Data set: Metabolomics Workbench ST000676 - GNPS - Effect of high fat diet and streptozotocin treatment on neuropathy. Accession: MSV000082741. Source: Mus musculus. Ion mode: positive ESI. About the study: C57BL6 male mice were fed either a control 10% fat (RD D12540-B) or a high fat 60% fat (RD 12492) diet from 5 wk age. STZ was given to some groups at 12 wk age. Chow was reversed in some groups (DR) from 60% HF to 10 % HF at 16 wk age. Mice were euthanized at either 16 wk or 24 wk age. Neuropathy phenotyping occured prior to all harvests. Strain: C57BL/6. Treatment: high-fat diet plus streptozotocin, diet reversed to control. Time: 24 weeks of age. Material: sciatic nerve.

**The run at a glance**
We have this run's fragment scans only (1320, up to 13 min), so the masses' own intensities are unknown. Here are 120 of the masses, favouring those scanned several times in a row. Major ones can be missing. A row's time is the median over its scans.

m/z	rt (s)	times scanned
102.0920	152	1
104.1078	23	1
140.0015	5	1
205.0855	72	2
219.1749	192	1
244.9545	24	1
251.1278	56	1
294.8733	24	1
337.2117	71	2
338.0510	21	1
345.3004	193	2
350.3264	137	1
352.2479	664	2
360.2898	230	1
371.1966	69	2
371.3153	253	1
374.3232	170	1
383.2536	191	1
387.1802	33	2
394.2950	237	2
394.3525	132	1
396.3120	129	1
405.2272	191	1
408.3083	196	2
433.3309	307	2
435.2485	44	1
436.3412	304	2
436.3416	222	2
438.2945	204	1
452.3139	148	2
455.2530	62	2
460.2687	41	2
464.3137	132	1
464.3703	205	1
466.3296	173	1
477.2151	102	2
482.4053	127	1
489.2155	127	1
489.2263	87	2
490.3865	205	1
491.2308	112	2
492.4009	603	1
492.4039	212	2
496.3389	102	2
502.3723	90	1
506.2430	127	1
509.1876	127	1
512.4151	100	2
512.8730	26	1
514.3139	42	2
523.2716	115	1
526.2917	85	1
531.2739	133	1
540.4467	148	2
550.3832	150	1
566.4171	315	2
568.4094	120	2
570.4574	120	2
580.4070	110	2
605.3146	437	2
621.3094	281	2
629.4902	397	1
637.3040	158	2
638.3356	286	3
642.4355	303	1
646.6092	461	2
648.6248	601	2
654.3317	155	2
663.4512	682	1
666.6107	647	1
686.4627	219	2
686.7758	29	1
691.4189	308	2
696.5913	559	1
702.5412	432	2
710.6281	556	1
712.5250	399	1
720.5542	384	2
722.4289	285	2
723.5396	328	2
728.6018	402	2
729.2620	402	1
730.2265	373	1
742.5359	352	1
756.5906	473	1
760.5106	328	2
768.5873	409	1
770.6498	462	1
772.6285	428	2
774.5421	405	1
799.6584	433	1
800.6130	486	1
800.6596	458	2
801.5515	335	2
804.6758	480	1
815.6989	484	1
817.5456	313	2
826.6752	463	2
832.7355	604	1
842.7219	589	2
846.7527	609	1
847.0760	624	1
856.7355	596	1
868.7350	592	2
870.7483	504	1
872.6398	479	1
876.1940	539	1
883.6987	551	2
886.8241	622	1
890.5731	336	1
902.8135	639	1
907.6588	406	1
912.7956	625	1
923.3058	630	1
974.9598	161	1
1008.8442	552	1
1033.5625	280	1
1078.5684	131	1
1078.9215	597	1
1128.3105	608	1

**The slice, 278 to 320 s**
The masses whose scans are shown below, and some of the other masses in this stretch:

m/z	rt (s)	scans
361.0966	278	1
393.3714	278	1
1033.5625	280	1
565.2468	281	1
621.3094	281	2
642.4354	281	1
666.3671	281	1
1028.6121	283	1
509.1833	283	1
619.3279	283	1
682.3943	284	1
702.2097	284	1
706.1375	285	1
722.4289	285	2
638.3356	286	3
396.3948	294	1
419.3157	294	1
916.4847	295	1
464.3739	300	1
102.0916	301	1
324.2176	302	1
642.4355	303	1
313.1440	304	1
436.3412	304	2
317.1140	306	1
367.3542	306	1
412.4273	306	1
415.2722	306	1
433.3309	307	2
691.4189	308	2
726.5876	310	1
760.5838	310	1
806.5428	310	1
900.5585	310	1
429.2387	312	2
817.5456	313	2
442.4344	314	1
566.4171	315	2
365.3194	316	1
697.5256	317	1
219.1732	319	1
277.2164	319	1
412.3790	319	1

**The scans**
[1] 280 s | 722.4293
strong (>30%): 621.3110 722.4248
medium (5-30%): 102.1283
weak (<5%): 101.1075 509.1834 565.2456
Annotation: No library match. Candidate ion formulas, none certain: C35H64NO14+ 0.27. Low-mass fragments fit 102.1283 C6H16N+.

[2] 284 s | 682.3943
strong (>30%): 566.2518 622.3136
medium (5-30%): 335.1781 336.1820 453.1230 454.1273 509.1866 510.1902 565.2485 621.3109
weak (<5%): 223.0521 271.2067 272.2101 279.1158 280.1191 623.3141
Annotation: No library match. Candidate ion formulas, none certain: C39H56NO9+ 0.11.

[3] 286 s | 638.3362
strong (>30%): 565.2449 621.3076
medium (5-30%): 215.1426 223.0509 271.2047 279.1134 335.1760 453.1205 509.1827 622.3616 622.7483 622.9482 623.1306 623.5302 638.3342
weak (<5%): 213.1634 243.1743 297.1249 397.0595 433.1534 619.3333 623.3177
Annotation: Ion formula probably C33H54NO7P2+. Confidence 0.59.
Structure candidates for C33H50O7P2 [M+NH4]+, most likely first: CC(C)(C)c1ccc(OP2OCC3(CO2)COP(=O)(Oc2ccc(C(C)(C)C)cc2C(C)(C)C)OC3)c(C(C)(C)C)c1 (0.39); not listed (0.61)
Peak formulas, by exact mass: 215.1426 = C15H19O+; 271.2047 = C19H27O+; 397.0595 = C17H19O7P2+; 453.1205 = C21H27O7P2+; 509.1827 = C25H35O7P2+; 565.2449 = C29H43O7P2+ (loss of C4H11N); 621.3076 = C33H51O7P2+ (loss of NH3); 638.3342 = C33H54NO7P2+ (precursor)

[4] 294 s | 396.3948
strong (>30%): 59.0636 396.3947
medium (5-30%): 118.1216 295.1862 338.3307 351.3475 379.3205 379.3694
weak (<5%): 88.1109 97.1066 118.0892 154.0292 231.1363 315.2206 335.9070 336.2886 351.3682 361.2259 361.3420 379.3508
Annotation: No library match. Formula: undetermined. Neutral losses: NH3 to 379.3694. Low-mass fragments fit 118.1216 C6H16NO+.

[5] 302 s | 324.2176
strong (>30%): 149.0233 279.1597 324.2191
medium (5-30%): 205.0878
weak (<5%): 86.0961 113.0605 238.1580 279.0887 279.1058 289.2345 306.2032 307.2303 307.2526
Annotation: Ion formula probably C18H30NO4+. This scan alone may not settle the call. Confidence 0.65.
Peak formulas, by exact mass: 149.0233 = C8H5O3+; 279.1597 = C16H23O4+ (loss of C2H7N); 324.2191 = C18H30NO4+ (precursor)

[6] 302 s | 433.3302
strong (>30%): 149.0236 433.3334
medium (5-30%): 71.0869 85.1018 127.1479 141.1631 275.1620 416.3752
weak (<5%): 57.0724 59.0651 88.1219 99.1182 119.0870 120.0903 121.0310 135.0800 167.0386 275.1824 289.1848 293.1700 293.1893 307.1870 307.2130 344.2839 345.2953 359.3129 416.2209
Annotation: Ion C27H45O4+, likely [M+H]+ of C27H44O4; structure open. Confidence 0.92. Likely class: Benzene and substituted derivatives. This scan alone may not settle the call.
Structure candidates for C27H44O4 [M+H]+, most likely first: 2-O-decyl 1-O-nonyl benzene-1,2-dicarboxylate, CCCCCCCCCCOC(=O)c1ccccc1C(=O)OCCCCCCCCC (0.13); not listed (0.87)
Peak formulas, by exact mass: 85.1018 = C6H13+; 127.1479 = C9H19+; 141.1631 = C10H21+; 149.0236 = C8H5O3+; 433.3334 = C27H45O4+ (precursor)

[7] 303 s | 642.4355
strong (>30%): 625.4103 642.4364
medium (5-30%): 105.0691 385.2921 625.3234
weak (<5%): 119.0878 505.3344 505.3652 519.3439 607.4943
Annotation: Ion formula probably C37H61N3O4P+. This scan alone may not settle the call. Confidence 0.69.
Peak formulas, by exact mass: 105.0691 = C8H9+; 385.2921 = C29H37+; 625.4103 = C37H58N2O4P+ (loss of NH3); 642.4364 = C37H61N3O4P+ (precursor)

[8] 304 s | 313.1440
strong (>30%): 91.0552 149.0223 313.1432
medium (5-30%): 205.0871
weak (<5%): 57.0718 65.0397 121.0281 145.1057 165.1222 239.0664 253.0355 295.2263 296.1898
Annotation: Ion formula C19H21O4+; adduct and structure open. This scan alone may not settle the call.

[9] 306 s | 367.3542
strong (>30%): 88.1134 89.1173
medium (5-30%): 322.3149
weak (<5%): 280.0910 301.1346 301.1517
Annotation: Ion formula probably C24H47O2+. Much of the strong signal is not assigned to this ion.

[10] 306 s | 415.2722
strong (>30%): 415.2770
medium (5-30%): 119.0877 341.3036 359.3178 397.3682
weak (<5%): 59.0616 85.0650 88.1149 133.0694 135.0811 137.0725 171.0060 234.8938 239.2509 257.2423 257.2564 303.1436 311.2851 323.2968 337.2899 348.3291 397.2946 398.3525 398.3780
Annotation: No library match. Formula: undetermined. Low-mass fragments fit 135.0811 C9H11O+, 59.0616 C2H7N2+.

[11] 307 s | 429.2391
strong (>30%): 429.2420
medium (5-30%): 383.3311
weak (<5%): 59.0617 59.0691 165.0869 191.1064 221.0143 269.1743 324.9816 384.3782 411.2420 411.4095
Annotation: Ion formula probably C24H38KO4+. Another ion of the same compound would help confirm this.

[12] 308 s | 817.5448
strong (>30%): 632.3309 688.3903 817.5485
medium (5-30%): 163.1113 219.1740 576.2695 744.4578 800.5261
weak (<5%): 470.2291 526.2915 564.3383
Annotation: Ion formula probably C48H73N4O7+. This scan alone may not settle the call. Confidence 0.71.
Peak formulas, by exact mass: 163.1113 = C11H15O+; 219.1740 = C15H23O+; 470.2291 = C25H32N3O6+; 576.2695 = C32H38N3O7+; 632.3309 = C36H46N3O7+; 744.4578 = C44H62N3O7+ (loss of C4H11N); 800.5261 = C48H70N3O7+ (loss of NH3); 817.5485 = C48H73N4O7+ (precursor)

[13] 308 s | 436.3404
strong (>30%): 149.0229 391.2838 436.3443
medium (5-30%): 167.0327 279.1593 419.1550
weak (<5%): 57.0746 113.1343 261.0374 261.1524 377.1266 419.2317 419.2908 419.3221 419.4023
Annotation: Ion formula C26H46NO4+; adduct and structure open. Confidence 0.90. Likely class: Benzene and substituted derivatives. This scan alone may not settle the call.
Structure candidates for C26H42O4 [M+NH4]+, most likely first: Diisononyl phthalate, CC(C)CCCCCCOC(=O)c1ccccc1C(=O)OCCCCCCC(C)C (0.18); Dinonyl phthalate, CCCCCCCCCOC(=O)c1ccccc1C(=O)OCCCCCCCCC (0.04); 2-(3-methylheptadecan-4-yloxycarbonyl)benzoic acid, CCCCCCCCCCCCCC(OC(=O)c1ccccc1C(=O)O)C(C)CC (0.03); 2-(2-methylheptadecan-4-yloxycarbonyl)benzoic acid, CCCCCCCCCCCCCC(CC(C)C)OC(=O)c1ccccc1C(=O)O (0.03); 2-(15-methylheptadecoxycarbonyl)benzoic acid, CCC(C)CCCCCCCCCCCCCCOC(=O)c1ccccc1C(=O)O (0.03); not listed (0.69)
Peak formulas, by exact mass: 149.0229 = C8H5O3+; 279.1593 = C16H23O4+; 391.2838 = C24H39O4+ (loss of C2H7N); 436.3443 = C26H46NO4+ (precursor)

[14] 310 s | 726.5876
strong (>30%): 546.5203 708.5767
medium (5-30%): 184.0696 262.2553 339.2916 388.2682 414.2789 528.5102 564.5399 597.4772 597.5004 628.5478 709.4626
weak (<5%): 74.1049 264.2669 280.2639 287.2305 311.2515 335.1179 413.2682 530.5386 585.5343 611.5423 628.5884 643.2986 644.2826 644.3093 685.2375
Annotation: Ion C42H80NO8+, likely [M+H]+ of C42H79NO8; structure open. Confidence 0.94. Likely class: Sphingolipids.
Peak formulas, by exact mass: 339.2916 = C21H39O3+; 388.2682 = C20H38NO6+; 546.5203 = C40H66+•; 597.4772 = C35H65O7+; 628.5478 = C37H74NO6+ (loss of C5H6O2); 708.5767 = C42H78NO7+ (loss of H2O)

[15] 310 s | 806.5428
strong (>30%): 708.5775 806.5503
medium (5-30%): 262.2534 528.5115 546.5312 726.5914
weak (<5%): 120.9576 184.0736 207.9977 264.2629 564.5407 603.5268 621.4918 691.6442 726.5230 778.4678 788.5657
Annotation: Tentatively the lipid SHexCer 36:2;O2 (C42H79NO11S, [M+H]+). Confidence 0.52.
Peak formulas, by exact mass: 262.2534 = C18H32N+; 708.5775 = C42H78NO7+ (loss of H2O4S); 726.5230 = C37H76NO10S+ (loss of C5H4O); 726.5914 = C42H80NO8+ (loss of SO3); 806.5503 = C42H80NO11S+ (precursor)

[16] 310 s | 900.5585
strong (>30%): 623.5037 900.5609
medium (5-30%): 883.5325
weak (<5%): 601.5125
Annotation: Ion C47H83NO13P+, likely [M+NH4]+ of C47H79O13P; structure open. Confidence 0.90. Likely class: Glycerophospholipids.
Peak formulas, by exact mass: 883.5325 = C47H80O13P+ (loss of NH3); 900.5609 = C47H83NO13P+ (precursor)

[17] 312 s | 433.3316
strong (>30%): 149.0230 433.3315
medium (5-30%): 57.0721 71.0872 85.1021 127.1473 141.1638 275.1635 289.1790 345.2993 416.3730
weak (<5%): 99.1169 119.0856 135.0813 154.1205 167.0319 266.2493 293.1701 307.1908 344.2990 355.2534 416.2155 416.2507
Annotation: Ion C27H45O4+, likely [M+H]+ of C27H44O4; structure open. Confidence 0.98. Likely class: Benzene and substituted derivatives.
Peak formulas, by exact mass: 85.1021 = C6H13+; 99.1169 = C7H15+; 127.1473 = C9H19+; 141.1638 = C10H21+; 149.0230 = C8H5O3+; 275.1635 = C17H23O3+; 289.1790 = C18H25O3+; 307.1908 = C18H27O4+; 345.2993 = C20H41O4+ (loss of C7H4); 433.3315 = C27H45O4+ (precursor)

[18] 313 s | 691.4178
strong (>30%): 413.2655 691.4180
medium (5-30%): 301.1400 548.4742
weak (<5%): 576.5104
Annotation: Ion formula probably C40H60NaO8+. This scan alone may not settle the call. Confidence 0.86.
Peak formulas, by exact mass: 301.1400 = C16H22NaO4+; 413.2655 = C24H38NaO4+; 691.4180 = C40H60NaO8+ (precursor)

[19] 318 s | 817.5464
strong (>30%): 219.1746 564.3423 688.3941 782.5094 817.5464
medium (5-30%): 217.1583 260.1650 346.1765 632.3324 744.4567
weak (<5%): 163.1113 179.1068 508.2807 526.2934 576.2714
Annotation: Ion C48H73N4O7+, likely [M+NH4]+ of C48H69N3O7; structure open. Confidence 0.74. Likely class: Benzene and substituted derivatives.
Structure candidates for C48H69N3O7 [M+NH4]+, most likely first: CC(C)(C)c1cc(Cn2c(=O)n(Cc3cc(C(C)(C)C)c(O)c(C(C)(C)C)c3)c(=O)n(C(O)c3cc(C(C)(C)C)c(O)c(C(C)(C)C)c3)c2=O)cc(C(C)(C)C)c1O (in silico) (0.12); CC(C)(C)c1cc(Cn2c(=O)n(Cc3cc(C(C)(C)C)c(O)c(C(C)(C)C)c3)c(=O)n(Cc3cc(C(C)(C)C)c(O)c(C(C)(C)CO)c3)c2=O)cc(C(C)(C)C)c1O (in silico) (0.04); not listed (0.84)
Peak formulas, by exact mass: 217.1583 = C15H21O+; 219.1746 = C15H23O+; 260.1650 = C16H22NO2+; 346.1765 = C18H24N3O4+; 564.3423 = C33H46N3O5+; 632.3324 = C36H46N3O7+; 688.3941 = C40H54N3O7+; 744.4567 = C44H62N3O7+ (loss of C4H11N); 782.5094 = C48H68N3O6+ (loss of H2O + NH3); 817.5464 = C48H73N4O7+ (precursor)

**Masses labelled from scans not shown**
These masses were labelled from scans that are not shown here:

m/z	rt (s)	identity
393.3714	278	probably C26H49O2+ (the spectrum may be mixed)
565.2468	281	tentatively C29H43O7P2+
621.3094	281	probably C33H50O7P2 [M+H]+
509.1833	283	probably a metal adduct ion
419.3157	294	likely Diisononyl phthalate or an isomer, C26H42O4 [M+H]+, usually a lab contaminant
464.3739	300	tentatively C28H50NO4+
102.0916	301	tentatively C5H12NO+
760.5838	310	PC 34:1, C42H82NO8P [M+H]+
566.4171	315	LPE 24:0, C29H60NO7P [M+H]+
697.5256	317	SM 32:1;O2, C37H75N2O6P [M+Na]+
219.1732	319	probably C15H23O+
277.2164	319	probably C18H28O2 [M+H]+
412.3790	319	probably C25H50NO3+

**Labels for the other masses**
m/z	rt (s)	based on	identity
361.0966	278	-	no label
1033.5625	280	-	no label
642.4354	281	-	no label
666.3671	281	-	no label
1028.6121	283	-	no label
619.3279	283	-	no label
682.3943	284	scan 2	no label
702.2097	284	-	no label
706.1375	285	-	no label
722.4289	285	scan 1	no label
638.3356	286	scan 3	tentatively C33H54NO7P2+
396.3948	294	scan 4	no label
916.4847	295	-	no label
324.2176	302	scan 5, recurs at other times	tentatively C18H30NO4+ (perhaps background, or a peak's tail)
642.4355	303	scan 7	tentatively C37H61N3O4P+
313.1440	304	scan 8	probably C19H21O4+
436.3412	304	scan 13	probably C26H46NO4+
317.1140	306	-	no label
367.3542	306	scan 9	tentatively C24H47O2+ (the spectrum may be mixed)
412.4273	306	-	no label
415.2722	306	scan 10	no label
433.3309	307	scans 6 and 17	probably C27H44O4 [M+H]+
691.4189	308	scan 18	tentatively C40H60NaO8+
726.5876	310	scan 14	probably C42H79NO8 [M+H]+
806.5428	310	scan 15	tentatively SHexCer 36:2;O2, C42H79NO11S [M+H]+
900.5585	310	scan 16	probably C47H79O13P [M+NH4]+
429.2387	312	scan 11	tentatively C24H38KO4+
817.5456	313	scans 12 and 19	probably C48H69N3O7 [M+NH4]+
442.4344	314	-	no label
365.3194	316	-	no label